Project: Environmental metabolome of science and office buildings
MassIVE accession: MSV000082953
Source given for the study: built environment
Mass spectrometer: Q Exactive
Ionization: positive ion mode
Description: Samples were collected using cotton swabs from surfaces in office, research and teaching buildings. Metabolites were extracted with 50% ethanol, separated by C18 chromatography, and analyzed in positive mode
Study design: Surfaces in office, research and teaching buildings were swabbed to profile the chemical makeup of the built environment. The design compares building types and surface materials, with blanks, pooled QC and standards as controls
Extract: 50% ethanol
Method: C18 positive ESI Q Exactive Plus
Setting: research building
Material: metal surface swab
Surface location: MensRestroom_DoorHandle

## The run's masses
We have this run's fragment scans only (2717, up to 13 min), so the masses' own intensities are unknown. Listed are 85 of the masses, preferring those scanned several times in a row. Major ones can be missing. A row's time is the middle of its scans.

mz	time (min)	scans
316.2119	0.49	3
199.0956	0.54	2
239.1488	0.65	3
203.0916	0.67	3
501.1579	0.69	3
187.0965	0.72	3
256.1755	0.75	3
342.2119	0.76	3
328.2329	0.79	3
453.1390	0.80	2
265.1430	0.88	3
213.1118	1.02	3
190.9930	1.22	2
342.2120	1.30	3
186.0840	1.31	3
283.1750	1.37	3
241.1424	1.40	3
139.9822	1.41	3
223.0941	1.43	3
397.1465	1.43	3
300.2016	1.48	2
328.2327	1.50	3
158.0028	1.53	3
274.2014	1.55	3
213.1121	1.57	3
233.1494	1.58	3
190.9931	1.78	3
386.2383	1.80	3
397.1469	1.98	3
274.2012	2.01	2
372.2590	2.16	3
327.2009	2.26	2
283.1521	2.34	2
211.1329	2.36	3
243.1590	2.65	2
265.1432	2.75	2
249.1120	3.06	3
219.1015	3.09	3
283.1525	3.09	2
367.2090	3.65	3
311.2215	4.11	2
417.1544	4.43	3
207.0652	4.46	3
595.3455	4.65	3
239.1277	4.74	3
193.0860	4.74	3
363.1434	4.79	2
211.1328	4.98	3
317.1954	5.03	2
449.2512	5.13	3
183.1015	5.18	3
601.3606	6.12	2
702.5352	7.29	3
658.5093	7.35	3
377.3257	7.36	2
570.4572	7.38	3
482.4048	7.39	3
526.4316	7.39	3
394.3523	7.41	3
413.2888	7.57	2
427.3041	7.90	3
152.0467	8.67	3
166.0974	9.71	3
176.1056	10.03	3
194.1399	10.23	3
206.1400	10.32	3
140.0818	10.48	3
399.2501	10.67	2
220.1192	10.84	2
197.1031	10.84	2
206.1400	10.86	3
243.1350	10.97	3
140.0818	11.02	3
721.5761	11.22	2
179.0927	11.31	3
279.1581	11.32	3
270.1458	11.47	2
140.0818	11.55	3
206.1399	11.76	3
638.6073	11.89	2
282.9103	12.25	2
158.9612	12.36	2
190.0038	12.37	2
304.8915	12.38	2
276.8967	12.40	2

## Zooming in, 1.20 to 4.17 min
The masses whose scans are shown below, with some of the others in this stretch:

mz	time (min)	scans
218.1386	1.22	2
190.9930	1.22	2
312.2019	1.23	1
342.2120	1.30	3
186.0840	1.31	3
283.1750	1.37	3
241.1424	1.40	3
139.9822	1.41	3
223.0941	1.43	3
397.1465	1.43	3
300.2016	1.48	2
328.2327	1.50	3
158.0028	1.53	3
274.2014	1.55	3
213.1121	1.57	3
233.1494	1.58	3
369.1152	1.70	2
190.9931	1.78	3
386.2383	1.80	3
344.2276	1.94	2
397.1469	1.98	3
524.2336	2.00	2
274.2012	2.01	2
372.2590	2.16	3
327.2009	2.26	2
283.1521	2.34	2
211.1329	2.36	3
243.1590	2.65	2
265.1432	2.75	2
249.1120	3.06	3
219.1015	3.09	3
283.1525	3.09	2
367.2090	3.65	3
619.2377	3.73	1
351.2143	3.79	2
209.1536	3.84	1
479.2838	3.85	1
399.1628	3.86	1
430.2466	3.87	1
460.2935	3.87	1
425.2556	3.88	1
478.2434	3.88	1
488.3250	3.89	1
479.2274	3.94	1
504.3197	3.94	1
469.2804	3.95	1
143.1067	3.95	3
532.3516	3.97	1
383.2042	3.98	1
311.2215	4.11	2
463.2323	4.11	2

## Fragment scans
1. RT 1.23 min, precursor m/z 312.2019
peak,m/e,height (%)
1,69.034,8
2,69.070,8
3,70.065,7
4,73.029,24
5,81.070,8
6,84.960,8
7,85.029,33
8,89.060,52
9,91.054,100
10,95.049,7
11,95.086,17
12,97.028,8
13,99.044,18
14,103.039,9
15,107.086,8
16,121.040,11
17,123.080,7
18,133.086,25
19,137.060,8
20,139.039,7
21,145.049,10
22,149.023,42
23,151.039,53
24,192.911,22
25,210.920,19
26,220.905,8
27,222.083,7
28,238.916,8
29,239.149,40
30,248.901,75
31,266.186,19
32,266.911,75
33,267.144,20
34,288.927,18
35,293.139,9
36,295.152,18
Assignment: Ion C13H30NO7+, likely [M+NH4]+ of C13H26O7; structure open. This scan alone may not settle the call. (p = 0.72).
Peak formulas, by exact mass: m/z 69.034 C4H5O+; m/z 69.070 C5H9+; m/z 73.029 C3H5O2+; m/z 81.070 C6H9+; m/z 85.029 C4H5O2+; m/z 89.060 C4H9O2+; m/z 91.054 C7H7+; m/z 95.049 C6H7O+; m/z 95.086 C7H11+; m/z 97.028 C5H5O2+; m/z 99.044 C5H7O2+; m/z 103.039 C4H7O3+; m/z 107.086 C8H11+; m/z 123.080 C8H11O+; m/z 133.086 C6H13O3+; m/z 137.060 C8H9O2+; m/z 139.039 C7H7O3+; m/z 145.049 C6H9O4+; m/z 151.039 C8H7O3+; m/z 239.149 C10H23O6+ loss of C3H7NO; m/z 267.144 C11H23O7+ loss of C2H7N

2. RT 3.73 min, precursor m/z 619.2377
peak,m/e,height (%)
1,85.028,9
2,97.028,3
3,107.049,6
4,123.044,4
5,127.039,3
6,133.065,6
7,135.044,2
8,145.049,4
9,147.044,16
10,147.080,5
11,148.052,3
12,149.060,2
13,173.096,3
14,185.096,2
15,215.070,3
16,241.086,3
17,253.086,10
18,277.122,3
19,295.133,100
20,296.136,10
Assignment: Tentative composition C31H39O13+. (p = 0.83).
Peak formulas, by exact mass: m/z 85.028 C4H5O2+; m/z 107.049 C7H7O+; m/z 123.044 C7H7O2+; m/z 133.065 C9H9O+; m/z 147.044 C9H7O2+; m/z 147.080 C10H11O+; m/z 253.086 C16H13O3+; m/z 295.133 C19H19O3+

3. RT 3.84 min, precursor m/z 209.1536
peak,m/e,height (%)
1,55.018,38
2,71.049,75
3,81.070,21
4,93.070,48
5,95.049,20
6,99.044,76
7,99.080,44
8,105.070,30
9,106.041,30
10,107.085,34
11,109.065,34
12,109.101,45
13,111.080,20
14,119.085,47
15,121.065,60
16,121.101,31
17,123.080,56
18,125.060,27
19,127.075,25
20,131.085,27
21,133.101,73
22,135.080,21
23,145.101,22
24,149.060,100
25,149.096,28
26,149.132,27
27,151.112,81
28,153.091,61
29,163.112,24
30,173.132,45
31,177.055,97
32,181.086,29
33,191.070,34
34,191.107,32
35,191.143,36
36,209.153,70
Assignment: Ion formula C13H21O2+; adduct and structure open. Possibly formed in the source. (p = 1.00).
Peak formulas, by exact mass: m/z 55.018 C3H3O+; m/z 71.049 C4H7O+; m/z 81.070 C6H9+; m/z 93.070 C7H9+; m/z 95.049 C6H7O+; m/z 99.044 C5H7O2+; m/z 99.080 C6H11O+; m/z 105.070 C8H9+; m/z 106.041 C7H6O+•; m/z 107.085 C8H11+; m/z 109.065 C7H9O+; m/z 109.101 C8H13+; m/z 111.080 C7H11O+ loss of C6H10O; m/z 119.085 C9H11+ loss of C4H10O2; m/z 121.065 C8H9O+ loss of C5H12O; m/z 121.101 C9H13+ loss of C4H8O2; m/z 123.080 C8H11O+ loss of C5H10O; m/z 125.060 C7H9O2+ loss of C6H12; m/z 127.075 C7H11O2+ loss of C6H10; m/z 131.085 C10H11+; m/z 133.101 C10H13+ loss of C3H8O2; m/z 135.080 C9H11O+ loss of C4H10O; m/z 145.101 C11H13+; m/z 149.096 C10H13O+ loss of C3H8O; m/z 149.132 C11H17+ loss of C2H4O2; m/z 151.112 C10H15O+ loss of C3H6O; m/z 153.091 C9H13O2+ loss of C4H8; m/z 163.112 C11H15O+ loss of C2H6O; m/z 173.132 C13H17+ loss of 2 H2O; m/z 191.143 C13H19O+ loss of H2O; m/z 209.153 C13H21O2+ (precursor)

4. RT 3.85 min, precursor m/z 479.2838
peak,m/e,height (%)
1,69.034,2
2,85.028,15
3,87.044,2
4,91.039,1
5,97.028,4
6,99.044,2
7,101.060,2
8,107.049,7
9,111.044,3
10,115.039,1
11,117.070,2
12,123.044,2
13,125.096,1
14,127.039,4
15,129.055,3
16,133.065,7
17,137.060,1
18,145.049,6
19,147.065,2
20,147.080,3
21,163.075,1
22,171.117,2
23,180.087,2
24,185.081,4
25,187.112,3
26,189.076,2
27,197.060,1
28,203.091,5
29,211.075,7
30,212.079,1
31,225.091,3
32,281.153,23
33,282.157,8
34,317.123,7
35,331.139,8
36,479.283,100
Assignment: Tentative composition C21H44NaO10+. Another ion of the same compound would help confirm this. (p = 0.64).
Peak formulas, by exact mass: m/z 69.034 C4H5O+; m/z 85.028 C4H5O2+; m/z 87.044 C4H7O2+; m/z 91.039 C3H7O3+; m/z 97.028 C5H5O2+; m/z 99.044 C5H7O2+; m/z 101.060 C5H9O2+; m/z 107.049 C7H7O+; m/z 111.044 C6H7O2+; m/z 115.039 C5H7O3+; m/z 117.070 C9H9+; m/z 123.044 C7H7O2+; m/z 125.096 C8H13O+; m/z 127.039 C6H7O3+; m/z 129.055 C6H9O3+; m/z 133.065 C9H9O+; m/z 137.060 C8H9O2+; m/z 145.049 C6H9O4+; m/z 147.065 C6H11O4+; m/z 147.080 C10H11O+; m/z 163.075 C10H11O2+; m/z 171.117 C13H15+; m/z 185.081 C9H13O4+; m/z 187.112 C13H15O+; m/z 189.076 C8H13O5+; m/z 203.091 C9H15O5+; m/z 479.283 C21H44NaO10+ (precursor)

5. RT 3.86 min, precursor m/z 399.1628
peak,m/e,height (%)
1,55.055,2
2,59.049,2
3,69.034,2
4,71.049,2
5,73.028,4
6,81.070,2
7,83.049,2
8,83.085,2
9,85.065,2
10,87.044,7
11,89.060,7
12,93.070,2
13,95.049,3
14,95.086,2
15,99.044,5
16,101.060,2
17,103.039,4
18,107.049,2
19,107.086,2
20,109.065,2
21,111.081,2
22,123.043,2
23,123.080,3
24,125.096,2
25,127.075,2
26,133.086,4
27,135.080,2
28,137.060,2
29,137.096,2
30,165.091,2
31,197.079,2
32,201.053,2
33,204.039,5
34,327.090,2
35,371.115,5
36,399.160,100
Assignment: Ion C17H28NaO9+, likely [M+Na]+ of C17H28O9; structure open. This scan alone may not settle the call. (p = 0.85).
Peak formulas, by exact mass: m/z 55.055 C4H7+; m/z 59.049 C3H7O+; m/z 69.034 C4H5O+; m/z 71.049 C4H7O+; m/z 73.028 C3H5O2+; m/z 81.070 C6H9+; m/z 83.049 C5H7O+; m/z 83.085 C6H11+; m/z 85.065 C5H9O+; m/z 87.044 C4H7O2+; m/z 89.060 C4H9O2+; m/z 93.070 C7H9+; m/z 95.049 C6H7O+; m/z 95.086 C7H11+; m/z 99.044 C5H7O2+; m/z 101.060 C5H9O2+; m/z 103.039 C4H7O3+; m/z 107.049 C7H7O+; m/z 107.086 C8H11+; m/z 109.065 C7H9O+; m/z 111.081 C7H11O+; m/z 123.043 C7H7O2+; m/z 123.080 C8H11O+; m/z 125.096 C8H13O+; m/z 127.075 C7H11O2+; m/z 133.086 C6H13O3+; m/z 135.080 C9H11O+; m/z 137.060 C8H9O2+; m/z 137.096 C9H13O+; m/z 165.091 C10H13O2+; m/z 197.079 C8H14NaO4+; m/z 399.160 C17H28NaO9+ (precursor)

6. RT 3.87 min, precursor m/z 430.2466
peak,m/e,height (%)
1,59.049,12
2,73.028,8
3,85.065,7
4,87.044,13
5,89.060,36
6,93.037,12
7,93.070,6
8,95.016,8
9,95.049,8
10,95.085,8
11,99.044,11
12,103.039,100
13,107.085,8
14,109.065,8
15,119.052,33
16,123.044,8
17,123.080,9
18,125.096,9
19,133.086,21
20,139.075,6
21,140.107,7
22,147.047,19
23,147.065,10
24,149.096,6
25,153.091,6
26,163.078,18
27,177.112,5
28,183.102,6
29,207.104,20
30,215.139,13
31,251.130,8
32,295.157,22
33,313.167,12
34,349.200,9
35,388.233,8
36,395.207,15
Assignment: By mass alone: 153.091 C9H13O2+, 149.096 C10H13O+, 147.065 C6H11O4+, 140.107 C8H14NO+, 139.075 C8H11O2+, 133.086 C6H13O3+, 125.096 C8H13O+, 123.080 C8H11O+, 123.044 C7H7O2+, 109.065 C7H9O+, 107.085 C8H11+, 103.039 C4H7O3+, 99.044 C5H7O2+, 95.085 C7H11+, 95.049 C6H7O+, 93.070 C7H9+, 89.060 C4H9O2+, 87.044 C4H7O2+, 85.065 C5H9O+, 73.028 C3H5O2+, 59.049 C3H7O+. Tentative formulas, best first: C18H40NO8S+, score 0.10. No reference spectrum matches.

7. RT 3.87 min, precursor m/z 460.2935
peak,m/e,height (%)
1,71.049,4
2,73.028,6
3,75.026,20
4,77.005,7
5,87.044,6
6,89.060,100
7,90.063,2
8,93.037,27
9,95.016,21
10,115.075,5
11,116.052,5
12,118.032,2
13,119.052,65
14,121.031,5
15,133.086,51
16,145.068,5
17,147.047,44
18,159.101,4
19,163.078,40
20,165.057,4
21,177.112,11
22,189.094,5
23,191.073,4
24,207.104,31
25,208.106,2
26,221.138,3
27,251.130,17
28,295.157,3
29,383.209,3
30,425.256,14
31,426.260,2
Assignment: Mass differences fit H2O + NH3 to 425.256. By mass alone: 133.086 C6H13O3+, 89.060 C4H9O2+, 87.044 C4H7O2+, 73.028 C3H5O2+. No formula scored well. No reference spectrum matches.

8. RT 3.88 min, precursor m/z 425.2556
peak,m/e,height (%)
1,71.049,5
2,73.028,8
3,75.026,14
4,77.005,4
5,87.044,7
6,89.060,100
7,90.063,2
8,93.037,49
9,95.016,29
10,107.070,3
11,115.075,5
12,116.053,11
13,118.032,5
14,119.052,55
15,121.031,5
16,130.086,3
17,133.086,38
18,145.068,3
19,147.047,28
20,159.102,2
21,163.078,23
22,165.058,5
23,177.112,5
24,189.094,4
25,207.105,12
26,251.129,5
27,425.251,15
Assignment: By mass alone: 133.086 C6H13O3+, 89.060 C4H9O2+, 87.044 C4H7O2+, 73.028 C3H5O2+. No formula scored well. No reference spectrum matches.

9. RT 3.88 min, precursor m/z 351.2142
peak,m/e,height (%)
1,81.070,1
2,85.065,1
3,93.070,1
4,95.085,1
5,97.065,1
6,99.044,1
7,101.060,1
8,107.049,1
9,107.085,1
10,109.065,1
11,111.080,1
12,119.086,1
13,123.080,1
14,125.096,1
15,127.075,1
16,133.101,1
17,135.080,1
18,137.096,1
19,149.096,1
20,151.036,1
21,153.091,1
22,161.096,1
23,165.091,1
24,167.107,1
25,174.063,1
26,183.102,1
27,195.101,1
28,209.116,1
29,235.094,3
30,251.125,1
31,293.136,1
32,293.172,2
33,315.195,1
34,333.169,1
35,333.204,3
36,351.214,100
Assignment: Tentative composition C18H32NaO5+. (p = 0.61).
Peak formulas, by exact mass: m/z 81.070 C6H9+; m/z 85.065 C5H9O+; m/z 93.070 C7H9+; m/z 95.085 C7H11+; m/z 97.065 C6H9O+; m/z 99.044 C5H7O2+; m/z 101.060 C5H9O2+; m/z 107.049 C7H7O+; m/z 107.085 C8H11+; m/z 109.065 C7H9O+; m/z 111.080 C7H11O+; m/z 119.086 C9H11+; m/z 123.080 C8H11O+; m/z 125.096 C8H13O+; m/z 127.075 C7H11O2+; m/z 133.101 C10H13+; m/z 135.080 C9H11O+; m/z 137.096 C9H13O+; m/z 149.096 C10H13O+; m/z 151.036 C6H8NaO3+; m/z 153.091 C9H13O2+; m/z 161.096 C11H13O+; m/z 165.091 C10H13O2+; m/z 167.107 C10H15O2+; m/z 183.102 C10H15O3+; m/z 195.101 C11H15O3+; m/z 235.094 C11H16NaO4+; m/z 251.125 C12H20NaO4+; m/z 293.136 C14H22NaO5+ loss of C4H10; m/z 293.172 C15H26NaO4+ loss of C3H6O; m/z 333.204 C18H30NaO4+ loss of H2O; m/z 351.214 C18H32NaO5+ (precursor)

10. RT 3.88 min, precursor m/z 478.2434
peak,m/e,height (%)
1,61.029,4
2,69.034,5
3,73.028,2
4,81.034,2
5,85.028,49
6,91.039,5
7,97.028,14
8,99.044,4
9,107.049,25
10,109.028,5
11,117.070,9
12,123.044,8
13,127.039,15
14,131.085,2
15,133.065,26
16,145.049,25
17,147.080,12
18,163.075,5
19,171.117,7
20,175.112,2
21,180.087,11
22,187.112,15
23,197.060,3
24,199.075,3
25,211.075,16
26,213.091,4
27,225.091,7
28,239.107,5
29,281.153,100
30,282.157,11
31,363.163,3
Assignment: Tentatively Aceroside I, OCC1OC(Oc2ccc3cc2Oc2ccc(cc2)CCC(O)CCCC3)C(O)C(O)C1O or a related isomer (C25H32O8, [M+NH4]+). (p = 0.52).
Peak formulas, by exact mass: m/z 69.034 C4H5O+; m/z 85.028 C4H5O2+; m/z 91.039 C3H7O3+; m/z 97.028 C5H5O2+; m/z 99.044 C5H7O2+; m/z 107.049 C7H7O+; m/z 109.028 C6H5O2+; m/z 117.070 C9H9+; m/z 123.044 C7H7O2+; m/z 127.039 C6H7O3+; m/z 133.065 C9H9O+; m/z 145.049 C6H9O4+; m/z 147.080 C10H11O+; m/z 163.075 C10H11O2+; m/z 171.117 C13H15+; m/z 180.087 C6H14NO5+; m/z 187.112 C13H15O+; m/z 211.075 C14H11O2+; m/z 225.091 C15H13O2+; m/z 239.107 C16H15O2+; m/z 281.153 C19H21O2+
Possible structures for C25H32O8 [M+NH4]+ (probability): Aceroside I, OCC1OC(Oc2ccc3cc2Oc2ccc(cc2)CCC(O)CCCC3)C(O)C(O)C1O 20%; Aceroside B1, OCC1OC(Oc2ccc3cc2Oc2ccc(cc2)CCCCC(O)CC3)C(O)C(O)C1O 10%; OCC1OC(Oc2cc3ccc2Oc2ccc(cc2)CCC(O)CCCC3)C(O)C(O)C1O 3%; other 67%

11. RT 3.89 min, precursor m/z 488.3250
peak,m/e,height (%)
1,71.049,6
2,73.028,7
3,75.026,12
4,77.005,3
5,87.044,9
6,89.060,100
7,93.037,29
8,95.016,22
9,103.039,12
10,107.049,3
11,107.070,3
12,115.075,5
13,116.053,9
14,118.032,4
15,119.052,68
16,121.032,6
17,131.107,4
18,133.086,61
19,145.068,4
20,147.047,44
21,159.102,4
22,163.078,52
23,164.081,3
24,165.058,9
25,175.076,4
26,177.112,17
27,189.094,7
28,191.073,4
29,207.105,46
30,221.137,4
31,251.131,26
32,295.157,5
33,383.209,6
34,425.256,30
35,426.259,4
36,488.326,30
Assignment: By mass alone: 133.086 C6H13O3+, 115.075 C6H11O2+, 103.039 C4H7O3+, 89.060 C4H9O2+, 87.044 C4H7O2+, 73.028 C3H5O2+, 71.049 C4H7O+. No formula scored well. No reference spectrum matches.

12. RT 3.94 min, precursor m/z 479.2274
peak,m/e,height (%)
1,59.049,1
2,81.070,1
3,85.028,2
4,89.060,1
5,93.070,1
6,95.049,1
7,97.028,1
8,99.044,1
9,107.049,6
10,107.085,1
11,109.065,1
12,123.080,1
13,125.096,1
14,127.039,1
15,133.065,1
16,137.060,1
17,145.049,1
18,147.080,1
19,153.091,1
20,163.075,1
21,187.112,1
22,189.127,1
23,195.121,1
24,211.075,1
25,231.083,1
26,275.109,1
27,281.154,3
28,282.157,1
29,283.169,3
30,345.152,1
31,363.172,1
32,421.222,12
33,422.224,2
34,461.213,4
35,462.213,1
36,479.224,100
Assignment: By mass alone: 137.060 C8H9O2+, 127.039 C6H7O3+, 125.096 C8H13O+, 123.080 C8H11O+, 109.065 C7H9O+, 107.085 C8H11+, 107.049 C7H7O+, 99.044 C5H7O2+, 97.028 C5H5O2+, 95.049 C6H7O+, 93.070 C7H9+, 89.060 C4H9O2+, 85.028 C4H5O2+, 81.070 C6H9+, 59.049 C3H7O+. No formula scored well. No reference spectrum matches.

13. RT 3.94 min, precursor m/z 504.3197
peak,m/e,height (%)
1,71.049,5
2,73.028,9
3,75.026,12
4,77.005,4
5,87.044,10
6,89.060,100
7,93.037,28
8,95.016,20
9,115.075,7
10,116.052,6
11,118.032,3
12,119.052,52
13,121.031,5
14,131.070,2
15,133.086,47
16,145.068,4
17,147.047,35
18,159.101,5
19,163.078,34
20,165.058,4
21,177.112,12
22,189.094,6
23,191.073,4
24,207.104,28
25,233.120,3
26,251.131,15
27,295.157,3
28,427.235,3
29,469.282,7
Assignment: By mass alone: 133.086 C6H13O3+, 115.075 C6H11O2+, 89.060 C4H9O2+, 87.044 C4H7O2+, 73.028 C3H5O2+, 71.049 C4H7O+. No formula scored well. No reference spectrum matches.

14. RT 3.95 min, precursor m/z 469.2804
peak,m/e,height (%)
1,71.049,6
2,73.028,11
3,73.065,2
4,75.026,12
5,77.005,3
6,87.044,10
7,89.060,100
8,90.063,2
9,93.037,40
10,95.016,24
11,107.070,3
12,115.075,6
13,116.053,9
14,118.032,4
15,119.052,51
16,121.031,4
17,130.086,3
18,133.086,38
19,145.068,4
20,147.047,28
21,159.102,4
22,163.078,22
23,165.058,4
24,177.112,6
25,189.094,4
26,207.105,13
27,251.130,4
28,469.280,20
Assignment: By mass alone: 133.086 C6H13O3+, 115.075 C6H11O2+, 89.060 C4H9O2+, 87.044 C4H7O2+, 73.028 C3H5O2+, 71.049 C4H7O+. No formula scored well. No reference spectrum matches.

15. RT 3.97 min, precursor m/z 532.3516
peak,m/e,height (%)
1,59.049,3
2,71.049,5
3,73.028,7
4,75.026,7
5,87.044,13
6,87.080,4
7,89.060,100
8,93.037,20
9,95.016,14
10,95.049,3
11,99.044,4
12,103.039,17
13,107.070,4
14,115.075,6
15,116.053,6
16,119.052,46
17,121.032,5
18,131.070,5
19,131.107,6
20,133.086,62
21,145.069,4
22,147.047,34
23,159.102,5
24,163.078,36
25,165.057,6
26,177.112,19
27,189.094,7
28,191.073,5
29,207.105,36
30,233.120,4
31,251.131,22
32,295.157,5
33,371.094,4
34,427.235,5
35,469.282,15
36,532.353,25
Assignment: Tentative composition C24H54NO9S+. The call may need more than this one scan. (p = 0.65).
Peak formulas, by exact mass: m/z 71.049 C4H7O+; m/z 73.028 C3H5O2+; m/z 75.026 C3H7S+; m/z 87.044 C4H7O2+; m/z 89.060 C4H9O2+; m/z 93.037 C3H9OS+; m/z 95.016 C2H7O2S+; m/z 103.039 C4H7O3+; m/z 115.075 C6H11O2+; m/z 119.052 C5H11OS+; m/z 121.032 C4H9O2S+; m/z 131.070 C6H11O3+; m/z 131.107 C7H15O2+; m/z 133.086 C6H13O3+; m/z 147.047 C6H11O2S+; m/z 159.102 C8H15O3+; m/z 163.078 C7H15O2S+; m/z 177.112 C8H17O4+; m/z 189.094 C9H17O2S+; m/z 207.105 C9H19O3S+; m/z 251.131 C11H23O4S+; m/z 469.282 C22H45O8S+; m/z 532.353 C24H54NO9S+ (precursor)

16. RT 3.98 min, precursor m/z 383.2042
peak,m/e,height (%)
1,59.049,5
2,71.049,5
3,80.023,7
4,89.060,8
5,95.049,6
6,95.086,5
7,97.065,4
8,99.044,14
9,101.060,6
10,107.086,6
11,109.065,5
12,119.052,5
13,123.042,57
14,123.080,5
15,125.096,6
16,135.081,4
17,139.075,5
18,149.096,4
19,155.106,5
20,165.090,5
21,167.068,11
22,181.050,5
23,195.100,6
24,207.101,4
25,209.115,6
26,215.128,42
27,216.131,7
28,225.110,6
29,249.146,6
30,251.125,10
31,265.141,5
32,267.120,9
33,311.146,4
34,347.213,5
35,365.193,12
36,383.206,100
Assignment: Tentative composition C18H32NaO7+. (p = 0.61).
Peak formulas, by exact mass: m/z 59.049 C3H7O+; m/z 71.049 C4H7O+; m/z 89.060 C4H9O2+; m/z 95.049 C6H7O+; m/z 95.086 C7H11+; m/z 97.065 C6H9O+; m/z 99.044 C5H7O2+; m/z 101.060 C5H9O2+; m/z 107.086 C8H11+; m/z 109.065 C7H9O+; m/z 123.042 C5H8NaO2+; m/z 123.080 C8H11O+; m/z 125.096 C8H13O+; m/z 135.081 C9H11O+; m/z 139.075 C8H11O2+; m/z 149.096 C10H13O+; m/z 155.106 C9H15O2+; m/z 165.090 C10H13O2+; m/z 167.068 C7H12NaO3+; m/z 181.050 C9H9O4+; m/z 207.101 C12H15O3+; m/z 209.115 C10H18NaO3+; m/z 215.128 C11H19O4+; m/z 225.110 C10H18NaO4+; m/z 249.146 C13H22NaO3+; m/z 251.125 C12H20NaO4+; m/z 265.141 C13H22NaO4+; m/z 267.120 C12H20NaO5+; m/z 311.146 C14H24NaO6+ loss of C4H8O; m/z 365.193 C18H30NaO6+ loss of H2O; m/z 383.206 C18H32NaO7+ (precursor)

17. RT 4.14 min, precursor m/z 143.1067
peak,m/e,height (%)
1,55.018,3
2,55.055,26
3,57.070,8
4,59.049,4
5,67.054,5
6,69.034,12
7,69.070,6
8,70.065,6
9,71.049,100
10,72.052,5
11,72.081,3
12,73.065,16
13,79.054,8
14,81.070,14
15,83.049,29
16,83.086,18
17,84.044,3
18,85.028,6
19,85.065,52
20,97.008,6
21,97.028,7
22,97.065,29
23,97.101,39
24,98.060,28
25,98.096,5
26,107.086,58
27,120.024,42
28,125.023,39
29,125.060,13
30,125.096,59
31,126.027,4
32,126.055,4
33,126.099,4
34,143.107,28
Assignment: Ion formula C8H15O2+; adduct and structure open. (p = 1.00).
Peak formulas, by exact mass: m/z 55.055 C4H7+ loss of C4H8O2; m/z 57.070 C4H9+ loss of C4H6O2; m/z 59.049 C3H7O+ loss of C5H8O; m/z 67.054 C5H7+ loss of C3H8O2; m/z 69.034 C4H5O+ loss of C4H10O; m/z 69.070 C5H9+ loss of C3H6O2; m/z 71.049 C4H7O+ loss of C4H8O; m/z 73.065 C4H9O+ loss of C4H6O; m/z 79.054 C6H7+; m/z 81.070 C6H9+ loss of C2H6O2; m/z 83.049 C5H7O+ loss of C3H8O; m/z 83.086 C6H11+ loss of C2H4O2; m/z 85.028 C4H5O2+ loss of C4H10; m/z 85.065 C5H9O+ loss of C3H6O; m/z 97.065 C6H9O+ loss of C2H6O; m/z 97.101 C7H13+ loss of CH2O2; m/z 107.086 C8H11+ loss of 2 H2O; m/z 125.096 C8H13O+ loss of H2O; m/z 143.107 C8H15O2+ (precursor)

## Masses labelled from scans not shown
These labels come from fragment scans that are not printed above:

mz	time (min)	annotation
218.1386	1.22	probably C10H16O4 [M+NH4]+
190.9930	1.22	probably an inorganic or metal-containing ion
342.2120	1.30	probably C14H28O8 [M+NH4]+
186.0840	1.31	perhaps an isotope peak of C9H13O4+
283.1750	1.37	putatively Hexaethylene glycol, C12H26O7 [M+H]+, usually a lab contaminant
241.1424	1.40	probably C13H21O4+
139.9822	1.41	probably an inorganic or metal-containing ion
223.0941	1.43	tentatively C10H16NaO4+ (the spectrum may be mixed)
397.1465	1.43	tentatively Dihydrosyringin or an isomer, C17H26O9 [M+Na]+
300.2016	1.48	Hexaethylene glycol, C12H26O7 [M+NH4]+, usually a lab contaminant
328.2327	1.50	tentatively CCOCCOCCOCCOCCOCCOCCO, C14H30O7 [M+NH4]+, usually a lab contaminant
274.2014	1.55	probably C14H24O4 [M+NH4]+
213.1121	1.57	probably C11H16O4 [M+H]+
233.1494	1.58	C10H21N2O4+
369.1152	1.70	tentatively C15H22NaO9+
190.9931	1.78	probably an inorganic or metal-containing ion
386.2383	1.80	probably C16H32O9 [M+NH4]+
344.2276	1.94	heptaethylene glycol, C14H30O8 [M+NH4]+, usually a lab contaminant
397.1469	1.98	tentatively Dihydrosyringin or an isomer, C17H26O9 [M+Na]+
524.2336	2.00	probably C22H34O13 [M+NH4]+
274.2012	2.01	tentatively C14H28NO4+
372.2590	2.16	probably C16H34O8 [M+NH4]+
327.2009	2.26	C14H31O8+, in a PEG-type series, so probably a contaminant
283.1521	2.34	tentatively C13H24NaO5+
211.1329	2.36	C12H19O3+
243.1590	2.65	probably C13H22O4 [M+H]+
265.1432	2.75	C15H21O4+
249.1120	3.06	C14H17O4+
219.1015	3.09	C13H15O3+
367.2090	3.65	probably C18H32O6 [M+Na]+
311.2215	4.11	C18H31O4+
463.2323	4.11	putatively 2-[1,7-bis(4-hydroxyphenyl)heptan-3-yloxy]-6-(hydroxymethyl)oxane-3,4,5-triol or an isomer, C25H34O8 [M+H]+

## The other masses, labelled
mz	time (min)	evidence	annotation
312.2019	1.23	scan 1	probably C13H26O7 [M+NH4]+
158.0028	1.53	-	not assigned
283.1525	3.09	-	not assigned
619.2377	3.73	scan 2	tentatively C31H39O13+
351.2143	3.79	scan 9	tentatively C18H32NaO5+
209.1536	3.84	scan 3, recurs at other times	C13H21O2+ (perhaps background, or a peak's tail)
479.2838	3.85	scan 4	tentatively C21H44NaO10+
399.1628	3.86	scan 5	probably C17H28O9 [M+Na]+
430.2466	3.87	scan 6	not assigned
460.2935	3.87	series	likely a PEG-type polymer or detergent, in a series with steps of C2H4O
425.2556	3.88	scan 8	not assigned
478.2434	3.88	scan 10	tentatively Aceroside I or an isomer, C25H32O8 [M+NH4]+
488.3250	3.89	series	likely a PEG-type polymer or detergent, in a series with steps of C2H4O
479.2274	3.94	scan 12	not assigned
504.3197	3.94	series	likely a PEG-type polymer or detergent, in a series with steps of C2H4O
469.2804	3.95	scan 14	not assigned
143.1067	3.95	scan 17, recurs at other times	C8H15O2+ (perhaps background, or a peak's tail)
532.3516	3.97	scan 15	tentatively C24H54NO9S+, in a PEG-type series, so probably a contaminant
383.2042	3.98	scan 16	tentatively C18H32NaO7+